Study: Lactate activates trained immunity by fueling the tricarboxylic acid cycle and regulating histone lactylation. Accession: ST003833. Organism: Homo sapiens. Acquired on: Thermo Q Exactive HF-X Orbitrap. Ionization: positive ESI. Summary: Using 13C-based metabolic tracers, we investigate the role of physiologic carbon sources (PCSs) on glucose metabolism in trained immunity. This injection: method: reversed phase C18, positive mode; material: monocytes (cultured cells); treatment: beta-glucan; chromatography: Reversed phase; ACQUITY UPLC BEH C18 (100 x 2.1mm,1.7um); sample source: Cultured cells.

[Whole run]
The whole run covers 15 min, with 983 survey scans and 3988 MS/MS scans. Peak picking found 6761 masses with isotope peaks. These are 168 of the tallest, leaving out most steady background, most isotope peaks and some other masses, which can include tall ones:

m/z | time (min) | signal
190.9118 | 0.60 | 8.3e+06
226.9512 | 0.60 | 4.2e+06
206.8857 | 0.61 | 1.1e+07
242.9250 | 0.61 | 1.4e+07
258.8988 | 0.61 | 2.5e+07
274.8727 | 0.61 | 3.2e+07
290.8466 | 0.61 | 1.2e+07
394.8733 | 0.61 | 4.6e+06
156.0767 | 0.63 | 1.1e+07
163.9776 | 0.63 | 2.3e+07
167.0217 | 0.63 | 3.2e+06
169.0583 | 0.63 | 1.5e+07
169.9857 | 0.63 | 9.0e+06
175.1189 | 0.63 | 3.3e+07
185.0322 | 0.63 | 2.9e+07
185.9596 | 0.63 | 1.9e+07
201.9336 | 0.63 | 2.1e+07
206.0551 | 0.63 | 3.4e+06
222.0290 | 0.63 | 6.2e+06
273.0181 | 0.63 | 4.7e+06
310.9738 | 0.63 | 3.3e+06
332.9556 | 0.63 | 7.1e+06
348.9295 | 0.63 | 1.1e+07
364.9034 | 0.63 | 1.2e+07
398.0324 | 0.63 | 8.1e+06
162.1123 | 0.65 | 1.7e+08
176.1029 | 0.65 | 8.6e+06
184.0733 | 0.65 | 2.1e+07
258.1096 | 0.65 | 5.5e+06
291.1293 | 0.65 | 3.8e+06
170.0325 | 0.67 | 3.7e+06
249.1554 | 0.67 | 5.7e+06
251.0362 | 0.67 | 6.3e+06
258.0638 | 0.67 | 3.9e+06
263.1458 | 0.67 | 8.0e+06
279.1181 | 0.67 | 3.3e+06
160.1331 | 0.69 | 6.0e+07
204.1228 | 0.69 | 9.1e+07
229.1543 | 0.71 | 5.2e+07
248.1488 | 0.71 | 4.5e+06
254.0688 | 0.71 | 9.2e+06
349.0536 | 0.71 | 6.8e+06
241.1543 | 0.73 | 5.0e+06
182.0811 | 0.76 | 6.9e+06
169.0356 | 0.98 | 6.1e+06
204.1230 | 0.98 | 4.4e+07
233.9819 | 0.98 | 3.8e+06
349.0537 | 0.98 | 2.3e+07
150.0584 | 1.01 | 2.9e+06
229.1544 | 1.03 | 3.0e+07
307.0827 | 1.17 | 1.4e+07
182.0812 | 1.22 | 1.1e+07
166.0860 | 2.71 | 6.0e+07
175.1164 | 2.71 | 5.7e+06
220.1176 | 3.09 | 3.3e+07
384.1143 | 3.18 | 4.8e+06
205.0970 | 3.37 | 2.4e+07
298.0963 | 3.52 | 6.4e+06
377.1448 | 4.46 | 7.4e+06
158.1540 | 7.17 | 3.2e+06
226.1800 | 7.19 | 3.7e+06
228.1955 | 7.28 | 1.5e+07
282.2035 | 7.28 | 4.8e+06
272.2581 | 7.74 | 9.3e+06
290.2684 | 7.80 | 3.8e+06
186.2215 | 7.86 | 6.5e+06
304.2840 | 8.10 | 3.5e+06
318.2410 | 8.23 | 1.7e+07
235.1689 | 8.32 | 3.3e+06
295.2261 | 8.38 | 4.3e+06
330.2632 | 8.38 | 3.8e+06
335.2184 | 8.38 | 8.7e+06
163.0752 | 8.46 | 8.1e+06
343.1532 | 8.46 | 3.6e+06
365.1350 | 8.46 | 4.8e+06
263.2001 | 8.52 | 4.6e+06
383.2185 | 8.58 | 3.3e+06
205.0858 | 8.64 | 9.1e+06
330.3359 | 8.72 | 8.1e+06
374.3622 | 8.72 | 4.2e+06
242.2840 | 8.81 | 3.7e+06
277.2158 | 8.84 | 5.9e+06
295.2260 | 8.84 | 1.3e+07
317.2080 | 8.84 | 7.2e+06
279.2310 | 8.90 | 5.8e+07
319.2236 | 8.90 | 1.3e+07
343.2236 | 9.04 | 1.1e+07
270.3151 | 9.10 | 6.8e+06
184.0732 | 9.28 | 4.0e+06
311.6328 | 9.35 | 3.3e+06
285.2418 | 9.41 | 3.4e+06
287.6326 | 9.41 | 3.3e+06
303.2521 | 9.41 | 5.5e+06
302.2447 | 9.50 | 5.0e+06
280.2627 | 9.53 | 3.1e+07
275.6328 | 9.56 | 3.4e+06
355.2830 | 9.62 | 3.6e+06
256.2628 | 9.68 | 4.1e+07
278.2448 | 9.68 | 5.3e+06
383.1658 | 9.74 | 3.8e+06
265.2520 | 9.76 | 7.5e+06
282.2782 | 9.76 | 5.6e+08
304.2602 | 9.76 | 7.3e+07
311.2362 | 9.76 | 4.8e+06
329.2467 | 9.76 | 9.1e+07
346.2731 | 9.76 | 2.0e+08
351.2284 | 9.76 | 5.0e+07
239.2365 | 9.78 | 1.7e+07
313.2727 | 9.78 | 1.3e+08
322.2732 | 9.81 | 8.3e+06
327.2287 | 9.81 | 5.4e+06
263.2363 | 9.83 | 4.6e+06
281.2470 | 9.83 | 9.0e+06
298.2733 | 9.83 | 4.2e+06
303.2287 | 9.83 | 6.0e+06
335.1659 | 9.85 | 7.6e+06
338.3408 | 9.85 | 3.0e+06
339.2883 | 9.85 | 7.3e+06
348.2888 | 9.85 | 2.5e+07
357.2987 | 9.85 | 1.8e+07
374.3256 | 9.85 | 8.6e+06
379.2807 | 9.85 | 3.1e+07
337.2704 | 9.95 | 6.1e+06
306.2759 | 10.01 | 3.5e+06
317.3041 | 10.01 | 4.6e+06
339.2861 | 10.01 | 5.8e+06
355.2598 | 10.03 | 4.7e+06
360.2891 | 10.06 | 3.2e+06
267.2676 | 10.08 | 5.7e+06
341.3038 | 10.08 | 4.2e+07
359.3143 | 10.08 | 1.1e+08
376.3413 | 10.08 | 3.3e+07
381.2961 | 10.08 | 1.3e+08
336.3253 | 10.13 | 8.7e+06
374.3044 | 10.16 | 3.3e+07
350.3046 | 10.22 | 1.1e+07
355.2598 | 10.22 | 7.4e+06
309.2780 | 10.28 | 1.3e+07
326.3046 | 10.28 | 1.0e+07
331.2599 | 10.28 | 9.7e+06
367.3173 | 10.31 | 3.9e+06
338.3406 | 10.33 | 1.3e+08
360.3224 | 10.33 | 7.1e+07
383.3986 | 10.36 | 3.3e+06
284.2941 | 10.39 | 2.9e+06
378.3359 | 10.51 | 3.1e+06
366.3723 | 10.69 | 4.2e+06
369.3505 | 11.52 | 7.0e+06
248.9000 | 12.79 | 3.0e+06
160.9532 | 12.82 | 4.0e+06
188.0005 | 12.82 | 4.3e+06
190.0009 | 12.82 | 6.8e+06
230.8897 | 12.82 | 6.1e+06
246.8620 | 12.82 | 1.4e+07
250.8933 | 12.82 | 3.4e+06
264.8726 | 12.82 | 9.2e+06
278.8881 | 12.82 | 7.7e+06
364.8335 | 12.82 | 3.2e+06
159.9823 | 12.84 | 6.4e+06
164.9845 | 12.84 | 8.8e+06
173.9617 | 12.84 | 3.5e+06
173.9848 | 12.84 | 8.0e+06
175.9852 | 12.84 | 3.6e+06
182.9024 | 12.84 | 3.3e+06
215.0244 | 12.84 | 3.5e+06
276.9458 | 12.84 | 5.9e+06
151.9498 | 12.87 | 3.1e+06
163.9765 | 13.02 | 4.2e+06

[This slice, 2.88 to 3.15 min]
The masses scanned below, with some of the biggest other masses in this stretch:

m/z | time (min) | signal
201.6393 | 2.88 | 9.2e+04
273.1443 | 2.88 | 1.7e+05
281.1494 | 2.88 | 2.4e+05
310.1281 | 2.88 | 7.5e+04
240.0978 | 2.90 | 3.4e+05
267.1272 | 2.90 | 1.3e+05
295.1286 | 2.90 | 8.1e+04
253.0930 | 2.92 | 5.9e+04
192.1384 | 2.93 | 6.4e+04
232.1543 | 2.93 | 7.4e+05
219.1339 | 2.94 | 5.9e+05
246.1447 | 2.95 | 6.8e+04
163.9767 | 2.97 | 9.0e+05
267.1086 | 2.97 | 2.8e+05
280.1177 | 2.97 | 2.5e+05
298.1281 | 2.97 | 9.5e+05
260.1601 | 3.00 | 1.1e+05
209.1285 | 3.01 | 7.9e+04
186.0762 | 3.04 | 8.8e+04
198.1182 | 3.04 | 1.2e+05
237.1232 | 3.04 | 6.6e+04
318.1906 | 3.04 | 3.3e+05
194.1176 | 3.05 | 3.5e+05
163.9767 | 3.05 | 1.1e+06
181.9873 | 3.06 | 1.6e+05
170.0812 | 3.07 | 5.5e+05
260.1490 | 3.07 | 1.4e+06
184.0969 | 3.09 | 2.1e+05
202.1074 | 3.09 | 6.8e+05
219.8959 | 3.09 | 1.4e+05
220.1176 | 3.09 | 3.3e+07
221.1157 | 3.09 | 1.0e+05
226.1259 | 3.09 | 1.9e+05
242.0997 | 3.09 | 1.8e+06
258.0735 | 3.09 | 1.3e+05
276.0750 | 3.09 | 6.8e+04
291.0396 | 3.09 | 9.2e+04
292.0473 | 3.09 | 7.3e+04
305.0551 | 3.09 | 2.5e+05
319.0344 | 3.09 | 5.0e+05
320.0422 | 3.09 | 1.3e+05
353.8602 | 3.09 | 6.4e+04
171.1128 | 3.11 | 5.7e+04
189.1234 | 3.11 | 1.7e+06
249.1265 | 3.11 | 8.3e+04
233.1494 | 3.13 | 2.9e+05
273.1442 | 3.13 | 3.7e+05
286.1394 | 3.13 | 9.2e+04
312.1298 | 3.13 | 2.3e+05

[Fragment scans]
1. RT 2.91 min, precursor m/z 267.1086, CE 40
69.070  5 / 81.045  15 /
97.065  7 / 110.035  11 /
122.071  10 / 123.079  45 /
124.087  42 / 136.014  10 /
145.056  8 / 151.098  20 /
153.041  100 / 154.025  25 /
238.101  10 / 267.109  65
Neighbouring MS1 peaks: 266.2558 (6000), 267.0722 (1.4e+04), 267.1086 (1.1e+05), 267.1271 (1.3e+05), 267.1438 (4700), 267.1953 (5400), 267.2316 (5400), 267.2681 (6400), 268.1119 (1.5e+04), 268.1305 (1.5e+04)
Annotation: Ion formula probably C11H15N4O4+. The spectrum may be mixed.
Peak assignments: 69.070 C5H9+ (loss of C6H6N4O4); 81.045 C4H5N2+ (loss of C7H10N2O4); 97.065 C6H9O+ (loss of C5H6N4O3); 110.035 C4H4N3O+ (loss of C7H11NO3); 122.071 C6H8N3+ (loss of C5H7NO4); 123.079 C6H9N3+•; 124.087 C6H10N3+ (loss of C5H5NO4); 151.098 C7H11N4+ (loss of C4H4O4); 153.041 C5H5N4O2+ (loss of C6H10O2); 154.025 C5H4N3O3+ (loss of C6H11NO); 267.109 C11H15N4O4+ (precursor)

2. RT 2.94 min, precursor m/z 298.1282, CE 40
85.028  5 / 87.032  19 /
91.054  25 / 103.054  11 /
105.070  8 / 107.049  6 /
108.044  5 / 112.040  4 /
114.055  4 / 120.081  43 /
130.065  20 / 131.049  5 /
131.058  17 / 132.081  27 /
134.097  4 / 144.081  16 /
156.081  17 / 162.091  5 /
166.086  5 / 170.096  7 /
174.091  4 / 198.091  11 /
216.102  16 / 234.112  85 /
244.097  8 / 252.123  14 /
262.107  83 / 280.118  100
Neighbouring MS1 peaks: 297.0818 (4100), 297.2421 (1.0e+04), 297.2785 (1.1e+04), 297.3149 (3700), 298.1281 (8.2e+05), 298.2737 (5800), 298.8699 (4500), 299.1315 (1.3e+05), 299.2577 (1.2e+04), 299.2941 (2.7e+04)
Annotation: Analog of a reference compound (O=CC(NC(Cc1ccccc1)C(=O)O)C(O)C(O)C(O)CO); mass difference -30.0106, -CH2O. So [M+H]+ of C14H19NO6. The formula is firmer than the structure.
Peak assignments: 85.028 C4H5O2+; 91.054 C7H7+; 103.054 C8H7+ (loss of C6H13NO6); 105.070 C8H9+ (loss of C6H11NO6); 107.049 C7H7O+ (loss of C7H13NO5); 114.055 C5H8NO2+ (loss of C9H12O4); 120.081 C8H10N+ (loss of C6H10O6); 130.065 C9H8N+ (loss of C5H12O6); 131.049 C9H7O+ (loss of C5H13NO5); 132.081 C9H10N+ (loss of C5H10O6); 144.081 C10H10N+ (loss of C4H10O6); 156.081 C11H10N+; 162.091 C10H12NO+ (loss of C4H8O5); 166.086 C9H12NO2+ (loss of C5H8O4); 170.096 C12H12N+; 174.091 C11H12NO+ (loss of C3H8O5); 198.091 C13H12NO+; 216.102 C13H14NO2+; 234.112 C13H16NO3+ (loss of CH2O2 + H2O); 244.097 C14H14NO3+ (loss of 3 H2O); 252.123 C13H18NO4+ (loss of CH2O2); 262.107 C14H16NO4+ (loss of 2 H2O); 280.118 C14H18NO5+ (loss of H2O)

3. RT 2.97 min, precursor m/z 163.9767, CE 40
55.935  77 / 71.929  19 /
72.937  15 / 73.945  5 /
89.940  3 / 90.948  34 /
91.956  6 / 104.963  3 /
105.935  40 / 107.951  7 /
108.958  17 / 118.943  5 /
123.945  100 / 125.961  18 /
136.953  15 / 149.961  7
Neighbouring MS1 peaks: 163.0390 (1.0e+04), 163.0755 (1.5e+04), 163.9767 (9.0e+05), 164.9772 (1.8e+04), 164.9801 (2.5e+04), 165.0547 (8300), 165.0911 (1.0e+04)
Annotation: Reads as inorganic or metal-containing ion.

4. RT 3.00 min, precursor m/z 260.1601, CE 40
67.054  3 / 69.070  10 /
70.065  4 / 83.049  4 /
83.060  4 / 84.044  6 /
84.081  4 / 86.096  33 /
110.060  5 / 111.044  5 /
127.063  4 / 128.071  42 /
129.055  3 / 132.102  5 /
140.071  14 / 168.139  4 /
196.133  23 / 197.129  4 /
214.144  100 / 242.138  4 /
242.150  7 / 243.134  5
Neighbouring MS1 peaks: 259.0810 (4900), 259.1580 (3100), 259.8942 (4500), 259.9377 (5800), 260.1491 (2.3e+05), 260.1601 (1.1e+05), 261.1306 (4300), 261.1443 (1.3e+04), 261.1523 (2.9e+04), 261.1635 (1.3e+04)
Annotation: The ion is C11H22N3O4+. Another ion of the same compound would help confirm this. The spectrum may be mixed.

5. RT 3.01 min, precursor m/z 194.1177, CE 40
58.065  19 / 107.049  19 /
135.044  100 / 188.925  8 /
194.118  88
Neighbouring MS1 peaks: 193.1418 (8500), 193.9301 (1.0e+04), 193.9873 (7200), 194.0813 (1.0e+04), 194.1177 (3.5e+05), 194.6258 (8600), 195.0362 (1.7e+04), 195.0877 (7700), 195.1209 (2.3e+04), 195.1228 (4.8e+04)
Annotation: [M]+ of C11H16NO2; best candidate, uncertain: (4-carboxyphenyl)methyl-trimethylazanium, C[N+](C)(C)Cc1ccc(C(=O)O)cc1.
Peak assignments: 58.065 C3H8N+ (loss of C8H8O2); 107.049 C7H7O+ (loss of C4H9NO); 135.044 C8H7O2+ (loss of C3H9N); 194.118 C11H16NO2+ (precursor)
Chance of each structure for C11H16NO2 [M]+: (4-carboxyphenyl)methyl-trimethylazanium, C[N+](C)(C)Cc1ccc(C(=O)O)cc1: 0.58; (3-carboxyphenyl)methyl-trimethylazanium, C[N+](C)(C)Cc1cccc(C(=O)O)c1: 0.06; other: 0.36

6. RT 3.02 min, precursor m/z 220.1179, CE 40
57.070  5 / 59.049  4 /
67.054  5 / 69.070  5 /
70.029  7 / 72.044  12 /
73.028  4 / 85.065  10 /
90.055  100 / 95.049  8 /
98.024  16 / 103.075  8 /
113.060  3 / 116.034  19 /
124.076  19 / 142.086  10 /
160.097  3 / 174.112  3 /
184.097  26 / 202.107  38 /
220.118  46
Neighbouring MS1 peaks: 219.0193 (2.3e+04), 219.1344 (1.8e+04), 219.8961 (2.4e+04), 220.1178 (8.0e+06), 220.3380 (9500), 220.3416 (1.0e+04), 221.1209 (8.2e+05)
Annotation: C9H17NO5, seen as [M+H]+. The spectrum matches pantothenic acid, CC(C)(CO)C(O)C(=O)NCCC(=O)O (MSI level 2). Regioisomers cannot be ruled out by MS2.
Peak assignments: 57.070 C4H9+ (loss of C5H9NO5); 59.049 C3H7O+ (loss of C6H11NO4); 67.054 C5H7+ (loss of C4H11NO5); 69.070 C5H9+ (loss of C4H9NO5); 70.029 C3H4NO+ (loss of C6H14O4); 72.044 C3H6NO+ (loss of C6H12O4); 73.028 C3H5O2+ (loss of C6H13NO3); 85.065 C5H9O+ (loss of C4H9NO4); 90.055 C3H8NO2+ (loss of C6H10O3); 95.049 C6H7O+; 98.024 C4H4NO2+; 103.075 C5H11O2+ (*C(O)C(C)(C)CO); 113.060 C6H9O2+ (loss of C3H9NO3); 116.034 C4H6NO3+ (*C(=O)NCCC(=O)O); 124.076 C7H10NO+; 142.086 C7H12NO2+ (loss of C2H6O3); 160.097 C7H14NO3+ (*CNC(=O)C(O)C(C)(C)CO); 174.112 C8H16NO3+ (loss of CH2O2); 184.097 C9H14NO3+ (loss of 2 H2O); 202.107 C9H16NO4+ (loss of H2O); 220.118 C9H18NO5+ (precursor)

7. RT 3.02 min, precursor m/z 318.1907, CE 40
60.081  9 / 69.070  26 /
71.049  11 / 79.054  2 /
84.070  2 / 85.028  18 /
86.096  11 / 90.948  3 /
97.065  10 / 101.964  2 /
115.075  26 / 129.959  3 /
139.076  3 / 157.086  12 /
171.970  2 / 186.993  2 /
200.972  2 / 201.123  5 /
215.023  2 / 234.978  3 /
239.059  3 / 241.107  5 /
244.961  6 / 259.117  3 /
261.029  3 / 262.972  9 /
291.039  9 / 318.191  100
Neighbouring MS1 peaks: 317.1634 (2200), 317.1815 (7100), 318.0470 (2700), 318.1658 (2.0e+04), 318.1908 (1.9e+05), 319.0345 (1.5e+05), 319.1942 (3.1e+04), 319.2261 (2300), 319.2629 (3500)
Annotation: acylcarnitine; CAR 8:1;O2; C15H27NO6; [M+H]+.
Peak assignments: 60.081 C3H10N+; 69.070 C5H9+; 71.049 C4H7O+; 79.054 C6H7+; 85.028 C4H5O2+; 86.096 C5H12N+; 97.065 C6H9O+; 115.075 C6H11O2+; 139.076 C8H11O2+ (loss of C7H17NO4); 157.086 C8H13O3+ (loss of C7H15NO3); 241.107 C12H17O5+; 259.117 C12H19O6+ (loss of C3H9N); 318.191 C15H28NO6+ (precursor)

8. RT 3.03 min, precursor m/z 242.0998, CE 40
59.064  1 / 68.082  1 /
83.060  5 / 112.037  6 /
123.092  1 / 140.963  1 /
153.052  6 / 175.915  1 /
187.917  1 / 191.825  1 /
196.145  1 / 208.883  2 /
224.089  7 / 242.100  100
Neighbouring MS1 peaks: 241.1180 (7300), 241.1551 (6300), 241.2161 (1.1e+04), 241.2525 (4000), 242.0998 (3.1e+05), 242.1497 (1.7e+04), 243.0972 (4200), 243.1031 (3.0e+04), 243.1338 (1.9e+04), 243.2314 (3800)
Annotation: Comes out with scan 6, and the two masses fit one molecule, C9H17NO5, as [M+H]+ there and [M+Na]+ here. Likely pantothenic acid, CC(C)(CO)C(O)C(=O)NCCC(=O)O (C9H17NO5, [M+Na]+). Another ion of the same compound would help confirm this.
Peak assignments: 112.037 C3H7NNaO2+ (loss of C6H10O3); 153.052 C6H10NaO3+ (loss of C3H7NO2); 224.089 C9H15NNaO4+ (loss of H2O); 242.100 C9H17NNaO5+ (precursor)

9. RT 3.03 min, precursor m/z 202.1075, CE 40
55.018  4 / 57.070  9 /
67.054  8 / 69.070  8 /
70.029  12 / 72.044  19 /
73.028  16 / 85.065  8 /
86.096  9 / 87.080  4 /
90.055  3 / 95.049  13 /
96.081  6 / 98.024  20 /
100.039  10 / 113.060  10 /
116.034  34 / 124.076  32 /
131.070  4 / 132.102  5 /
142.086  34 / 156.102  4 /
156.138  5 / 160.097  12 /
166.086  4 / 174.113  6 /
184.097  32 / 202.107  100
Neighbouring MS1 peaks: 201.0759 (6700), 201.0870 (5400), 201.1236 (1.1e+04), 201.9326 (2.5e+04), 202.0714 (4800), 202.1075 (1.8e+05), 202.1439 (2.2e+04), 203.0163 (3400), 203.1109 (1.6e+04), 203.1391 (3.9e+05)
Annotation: Appears at about the same time as scan 6, and together they fit one molecule, C9H17NO5, as [M+H]+ there and [M+H-H2O]+ here. The ion is then C9H16NO4+.
Peak assignments: 55.018 C3H3O+ (loss of C6H13NO3); 57.070 C4H9+ (loss of C5H7NO4); 67.054 C5H7+ (loss of C4H9NO4); 69.070 C5H9+ (loss of C4H7NO4); 70.029 C3H4NO+ (loss of C6H12O3); 72.044 C3H6NO+ (loss of C6H10O3); 73.028 C3H5O2+ (loss of C6H11NO2); 85.065 C5H9O+ (loss of C4H7NO3); 86.096 C5H12N+ (loss of C4H4O4); 87.080 C5H11O+ (loss of C4H5NO3); 90.055 C3H8NO2+ (loss of C6H8O2); 95.049 C6H7O+ (loss of C3H9NO3); 96.081 C6H10N+ (loss of C3H6O4); 98.024 C4H4NO2+ (loss of C5H12O2); 100.039 C4H6NO2+ (loss of C5H10O2); 113.060 C6H9O2+ (loss of C3H7NO2); 116.034 C4H6NO3+ (loss of C5H10O); 124.076 C7H10NO+ (loss of C2H6O3); 131.070 C6H11O3+ (loss of C3H5NO); 132.102 C6H14NO2+ (loss of C3H2O2); 142.086 C7H12NO2+ (loss of C2H4O2); 156.102 C8H14NO2+ (loss of CH2O2); 160.097 C7H14NO3+ (loss of C2H2O); 166.086 C9H12NO2+ (loss of 2 H2O); 174.113 C8H16NO3+ (loss of CO); 184.097 C9H14NO3+ (loss of H2O); 202.107 C9H16NO4+ (precursor)

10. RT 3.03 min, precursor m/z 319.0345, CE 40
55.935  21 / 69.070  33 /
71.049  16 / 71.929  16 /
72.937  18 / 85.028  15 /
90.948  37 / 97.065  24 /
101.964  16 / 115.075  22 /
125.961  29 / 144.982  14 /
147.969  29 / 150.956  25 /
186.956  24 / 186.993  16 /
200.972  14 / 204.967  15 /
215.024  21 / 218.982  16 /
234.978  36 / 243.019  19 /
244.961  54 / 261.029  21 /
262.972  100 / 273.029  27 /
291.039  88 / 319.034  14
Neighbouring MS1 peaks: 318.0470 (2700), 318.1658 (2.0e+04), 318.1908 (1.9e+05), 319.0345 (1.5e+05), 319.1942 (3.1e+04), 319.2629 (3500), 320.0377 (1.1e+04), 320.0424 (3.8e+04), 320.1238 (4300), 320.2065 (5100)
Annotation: Reads as inorganic or metal-containing ion.

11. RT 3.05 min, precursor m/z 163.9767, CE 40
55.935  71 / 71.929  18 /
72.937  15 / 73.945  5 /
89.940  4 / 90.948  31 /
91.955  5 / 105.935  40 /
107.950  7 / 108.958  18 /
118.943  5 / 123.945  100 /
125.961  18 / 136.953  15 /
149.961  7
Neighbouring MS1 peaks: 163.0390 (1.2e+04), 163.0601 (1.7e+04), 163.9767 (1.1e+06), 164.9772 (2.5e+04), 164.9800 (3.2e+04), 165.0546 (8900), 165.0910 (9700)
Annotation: Reads as inorganic or metal-containing ion.

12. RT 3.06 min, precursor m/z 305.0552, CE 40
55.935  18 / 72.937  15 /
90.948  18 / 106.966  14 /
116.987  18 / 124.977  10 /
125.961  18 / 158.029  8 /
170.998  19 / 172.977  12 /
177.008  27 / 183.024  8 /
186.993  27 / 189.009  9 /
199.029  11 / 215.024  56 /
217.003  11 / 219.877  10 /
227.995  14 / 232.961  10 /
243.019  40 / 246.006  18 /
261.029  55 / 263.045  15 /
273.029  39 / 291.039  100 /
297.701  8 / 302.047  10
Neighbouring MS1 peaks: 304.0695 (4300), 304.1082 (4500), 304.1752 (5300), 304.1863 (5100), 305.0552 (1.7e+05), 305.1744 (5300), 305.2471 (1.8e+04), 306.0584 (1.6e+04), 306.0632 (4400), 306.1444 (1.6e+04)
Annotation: Likely iron adduct ion: FeC10H19NO6+.

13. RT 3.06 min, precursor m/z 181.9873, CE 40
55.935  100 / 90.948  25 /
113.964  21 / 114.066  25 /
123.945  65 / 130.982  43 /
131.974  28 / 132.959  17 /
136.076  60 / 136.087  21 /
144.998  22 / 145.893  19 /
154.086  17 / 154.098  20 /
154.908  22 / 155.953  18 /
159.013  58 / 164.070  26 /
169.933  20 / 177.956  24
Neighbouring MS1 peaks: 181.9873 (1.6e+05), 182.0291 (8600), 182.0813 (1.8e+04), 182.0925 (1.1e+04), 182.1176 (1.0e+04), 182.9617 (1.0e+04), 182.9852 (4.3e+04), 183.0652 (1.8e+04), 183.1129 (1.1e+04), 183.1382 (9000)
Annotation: Reads as inorganic or metal-containing ion.

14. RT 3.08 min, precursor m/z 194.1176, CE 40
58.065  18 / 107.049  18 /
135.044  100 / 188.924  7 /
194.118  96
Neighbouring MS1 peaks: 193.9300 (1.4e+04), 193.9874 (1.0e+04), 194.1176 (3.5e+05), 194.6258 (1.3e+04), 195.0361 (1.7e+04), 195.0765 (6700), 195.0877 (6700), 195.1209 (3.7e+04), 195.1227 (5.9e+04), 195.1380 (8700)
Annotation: [M]+ of C11H16NO2; best candidate, uncertain: (4-carboxyphenyl)methyl-trimethylazanium, C[N+](C)(C)Cc1ccc(C(=O)O)cc1.
Peak assignments: 58.065 C3H8N+ (loss of C8H8O2); 107.049 C7H7O+ (loss of C4H9NO); 135.044 C8H7O2+ (loss of C3H9N); 194.118 C11H16NO2+ (precursor)
Chance of each structure for C11H16NO2 [M]+: (4-carboxyphenyl)methyl-trimethylazanium, C[N+](C)(C)Cc1ccc(C(=O)O)cc1: 0.57; (3-carboxyphenyl)methyl-trimethylazanium, C[N+](C)(C)Cc1cccc(C(=O)O)c1: 0.06; other: 0.37

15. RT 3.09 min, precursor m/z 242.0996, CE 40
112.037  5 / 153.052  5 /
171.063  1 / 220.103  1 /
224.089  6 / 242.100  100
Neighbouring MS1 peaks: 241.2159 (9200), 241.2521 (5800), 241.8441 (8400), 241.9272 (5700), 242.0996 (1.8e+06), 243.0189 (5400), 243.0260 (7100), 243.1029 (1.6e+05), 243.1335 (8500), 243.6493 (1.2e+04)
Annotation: Comes out with scan 6, and together they fit one molecule, C9H17NO5, as [M+H]+ there and [M+Na]+ here. Likely pantothenic acid, CC(C)(CO)C(O)C(=O)NCCC(=O)O (C9H17NO5, [M+Na]+).
Peak assignments: 112.037 C3H7NNaO2+ (loss of C6H10O3); 153.052 C6H10NaO3+ (loss of C3H7NO2); 171.063 C6H12NaO4+ (loss of C3H5NO); 224.089 C9H15NNaO4+ (loss of H2O); 242.100 C9H17NNaO5+ (precursor)
Chance of each structure for C9H17NO5 [M+Na]+: pantothenic acid, CC(C)(CO)C(O)C(=O)NCCC(=O)O: 0.85; other: 0.15

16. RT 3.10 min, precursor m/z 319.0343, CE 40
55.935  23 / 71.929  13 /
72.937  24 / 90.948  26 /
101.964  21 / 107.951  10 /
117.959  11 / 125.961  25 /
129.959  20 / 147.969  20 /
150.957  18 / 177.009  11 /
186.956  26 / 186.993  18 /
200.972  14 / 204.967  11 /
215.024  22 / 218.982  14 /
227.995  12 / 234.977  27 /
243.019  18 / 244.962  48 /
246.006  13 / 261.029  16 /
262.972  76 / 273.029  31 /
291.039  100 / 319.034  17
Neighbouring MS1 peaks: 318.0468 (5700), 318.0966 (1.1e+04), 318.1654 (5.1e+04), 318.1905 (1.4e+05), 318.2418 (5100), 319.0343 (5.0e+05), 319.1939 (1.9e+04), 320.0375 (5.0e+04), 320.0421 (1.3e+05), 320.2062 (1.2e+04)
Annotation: Reads as inorganic or metal-containing ion.

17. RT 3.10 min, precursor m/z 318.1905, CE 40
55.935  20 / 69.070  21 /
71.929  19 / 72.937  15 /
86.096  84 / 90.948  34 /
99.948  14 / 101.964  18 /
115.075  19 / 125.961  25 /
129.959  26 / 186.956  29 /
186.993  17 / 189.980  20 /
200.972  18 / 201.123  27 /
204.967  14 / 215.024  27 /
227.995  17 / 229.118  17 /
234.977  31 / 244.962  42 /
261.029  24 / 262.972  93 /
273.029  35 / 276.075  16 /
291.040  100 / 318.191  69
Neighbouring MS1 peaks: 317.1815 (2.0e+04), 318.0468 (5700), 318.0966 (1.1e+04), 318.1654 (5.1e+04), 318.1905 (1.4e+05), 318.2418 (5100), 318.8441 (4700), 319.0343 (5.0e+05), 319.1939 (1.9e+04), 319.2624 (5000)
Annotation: The ion is C15H28NO6+. This scan alone may not settle the call. Some main peaks are unassigned, so the spectrum may be mixed.

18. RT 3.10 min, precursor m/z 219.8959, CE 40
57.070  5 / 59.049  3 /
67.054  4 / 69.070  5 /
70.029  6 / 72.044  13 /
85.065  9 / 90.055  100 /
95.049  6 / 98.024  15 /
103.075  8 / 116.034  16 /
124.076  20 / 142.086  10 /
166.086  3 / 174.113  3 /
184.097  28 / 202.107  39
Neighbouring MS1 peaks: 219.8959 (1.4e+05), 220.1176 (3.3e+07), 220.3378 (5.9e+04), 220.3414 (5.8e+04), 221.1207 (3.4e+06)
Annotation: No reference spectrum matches. Formula: undetermined. The spectrum may be mixed.

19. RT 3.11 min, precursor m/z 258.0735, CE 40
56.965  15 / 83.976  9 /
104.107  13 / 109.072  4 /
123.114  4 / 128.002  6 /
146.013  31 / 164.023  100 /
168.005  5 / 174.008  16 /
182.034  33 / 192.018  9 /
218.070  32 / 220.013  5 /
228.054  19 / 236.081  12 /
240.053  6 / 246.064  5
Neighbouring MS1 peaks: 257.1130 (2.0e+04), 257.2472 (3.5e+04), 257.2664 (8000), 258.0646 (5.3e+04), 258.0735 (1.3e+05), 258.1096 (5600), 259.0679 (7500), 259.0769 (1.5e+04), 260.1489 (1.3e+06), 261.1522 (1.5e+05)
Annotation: Elutes with scan 6, and the two masses fit one molecule, C9H17NO5, as [M+H]+ there and [M+K]+ here. Likely pantothenic acid, CC(C)(CO)C(O)C(=O)NCCC(=O)O (C9H17NO5, [M+K]+). Another ion of the same compound would help confirm this.
Peak assignments: 104.107 C5H14NO+ (loss of C4H3KO4); 146.013 C7H7KO+•; 168.005 C5H7KNO3+ (loss of C4H10O2); 174.008 C8H7KO2+•

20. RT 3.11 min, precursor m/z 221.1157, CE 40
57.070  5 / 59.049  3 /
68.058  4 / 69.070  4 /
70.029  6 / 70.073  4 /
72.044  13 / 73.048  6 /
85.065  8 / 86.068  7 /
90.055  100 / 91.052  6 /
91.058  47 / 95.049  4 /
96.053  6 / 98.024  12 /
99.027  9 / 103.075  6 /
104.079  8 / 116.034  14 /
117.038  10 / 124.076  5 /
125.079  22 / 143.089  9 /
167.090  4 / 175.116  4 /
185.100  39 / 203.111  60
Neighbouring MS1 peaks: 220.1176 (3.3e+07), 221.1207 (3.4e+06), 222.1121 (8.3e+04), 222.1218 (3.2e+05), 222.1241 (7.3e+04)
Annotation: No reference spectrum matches. Formula: undetermined. Low-mass fragments fit 103.075 C5H11O2+, 85.065 C5H9O+, 72.044 C3H6NO+, 70.029 C3H4NO+. The spectrum may be mixed.

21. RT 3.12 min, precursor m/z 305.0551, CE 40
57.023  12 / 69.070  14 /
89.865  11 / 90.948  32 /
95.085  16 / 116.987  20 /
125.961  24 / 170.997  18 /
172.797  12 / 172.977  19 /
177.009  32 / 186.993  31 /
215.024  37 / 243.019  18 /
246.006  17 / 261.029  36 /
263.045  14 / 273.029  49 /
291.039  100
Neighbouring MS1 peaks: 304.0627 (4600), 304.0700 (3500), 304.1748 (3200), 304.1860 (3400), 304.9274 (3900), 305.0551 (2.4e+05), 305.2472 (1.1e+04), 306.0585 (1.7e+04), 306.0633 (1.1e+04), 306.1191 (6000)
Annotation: Likely iron adduct ion: FeC10H19NO6+.

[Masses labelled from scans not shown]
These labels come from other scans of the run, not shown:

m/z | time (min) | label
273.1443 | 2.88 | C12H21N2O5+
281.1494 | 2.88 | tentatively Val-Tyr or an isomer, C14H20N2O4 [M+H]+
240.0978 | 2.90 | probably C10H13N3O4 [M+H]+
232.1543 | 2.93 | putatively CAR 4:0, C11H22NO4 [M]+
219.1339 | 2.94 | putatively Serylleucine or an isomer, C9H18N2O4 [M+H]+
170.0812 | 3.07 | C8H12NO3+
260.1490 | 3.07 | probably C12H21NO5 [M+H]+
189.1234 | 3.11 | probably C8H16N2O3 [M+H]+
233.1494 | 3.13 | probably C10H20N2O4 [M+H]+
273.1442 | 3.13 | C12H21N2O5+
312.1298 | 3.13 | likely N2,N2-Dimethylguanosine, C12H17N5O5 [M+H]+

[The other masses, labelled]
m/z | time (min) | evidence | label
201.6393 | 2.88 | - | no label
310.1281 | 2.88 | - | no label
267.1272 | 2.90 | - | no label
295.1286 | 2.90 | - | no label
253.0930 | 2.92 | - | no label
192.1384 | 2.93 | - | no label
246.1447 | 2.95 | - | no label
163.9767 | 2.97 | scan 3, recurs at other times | probably an inorganic or metal-containing ion (perhaps background, or a peak's tail)
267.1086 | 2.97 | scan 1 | tentatively C11H15N4O4+ (the spectrum may be mixed)
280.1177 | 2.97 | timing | probably [M+H-H2O]+ of the molecule that gives 298.1281 (C14H19NO6)
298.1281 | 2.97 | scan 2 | probably C14H19NO6 [M+H]+
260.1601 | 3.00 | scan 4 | probably C11H22N3O4+ (the spectrum may be mixed)
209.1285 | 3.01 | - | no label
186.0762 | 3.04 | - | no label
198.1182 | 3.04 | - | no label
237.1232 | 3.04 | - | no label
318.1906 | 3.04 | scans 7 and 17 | CAR 8:1;O2, C15H27NO6 [M+H]+
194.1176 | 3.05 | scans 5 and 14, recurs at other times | tentatively (4-carboxyphenyl)methyl-trimethylazanium, C11H16NO2 [M]+, usually a lab contaminant (perhaps background, or a peak's tail)
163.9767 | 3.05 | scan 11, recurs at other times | probably an inorganic or metal-containing ion (perhaps background, or a peak's tail)
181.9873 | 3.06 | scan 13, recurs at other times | probably an inorganic or metal-containing ion (perhaps background, or a peak's tail)
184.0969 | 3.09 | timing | probably [M+H-2H2O]+ of the molecule that gives 220.1176 (putatively pantothenic acid)
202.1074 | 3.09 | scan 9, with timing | probably [M+H-H2O]+ of the molecule that gives 220.1176 (putatively pantothenic acid)
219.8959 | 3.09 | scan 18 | no label
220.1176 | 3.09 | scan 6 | putatively pantothenic acid, C9H17NO5 [M+H]+
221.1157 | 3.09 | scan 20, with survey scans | probably an isotope peak of 220.1176
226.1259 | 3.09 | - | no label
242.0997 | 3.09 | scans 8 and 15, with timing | probably [M+Na]+ of the molecule that gives 220.1176 (putatively pantothenic acid)
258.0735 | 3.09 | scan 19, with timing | probably [M+K]+ of the molecule that gives 220.1176 (putatively pantothenic acid)
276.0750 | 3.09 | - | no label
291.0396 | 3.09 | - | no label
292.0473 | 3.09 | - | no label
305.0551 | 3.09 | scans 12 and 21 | probably an iron adduct ion
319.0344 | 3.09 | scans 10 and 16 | probably an inorganic or metal-containing ion
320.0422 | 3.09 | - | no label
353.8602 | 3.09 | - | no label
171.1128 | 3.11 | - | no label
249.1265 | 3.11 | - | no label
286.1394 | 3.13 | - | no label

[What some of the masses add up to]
- At 2.97 min, 2 masses probably come from one molecule, C14H19NO6: 298.1281 [M+H]+ and 280.1177 [M+H-H2O]+.
- At 3.09 min, 5 masses probably come from one molecule, putatively pantothenic acid (C9H17NO5): 220.1176 [M+H]+, 242.0997 [M+Na]+, 258.0735 [M+K]+, 202.1074 [M+H-H2O]+ and 184.0969 [M+H-2H2O]+.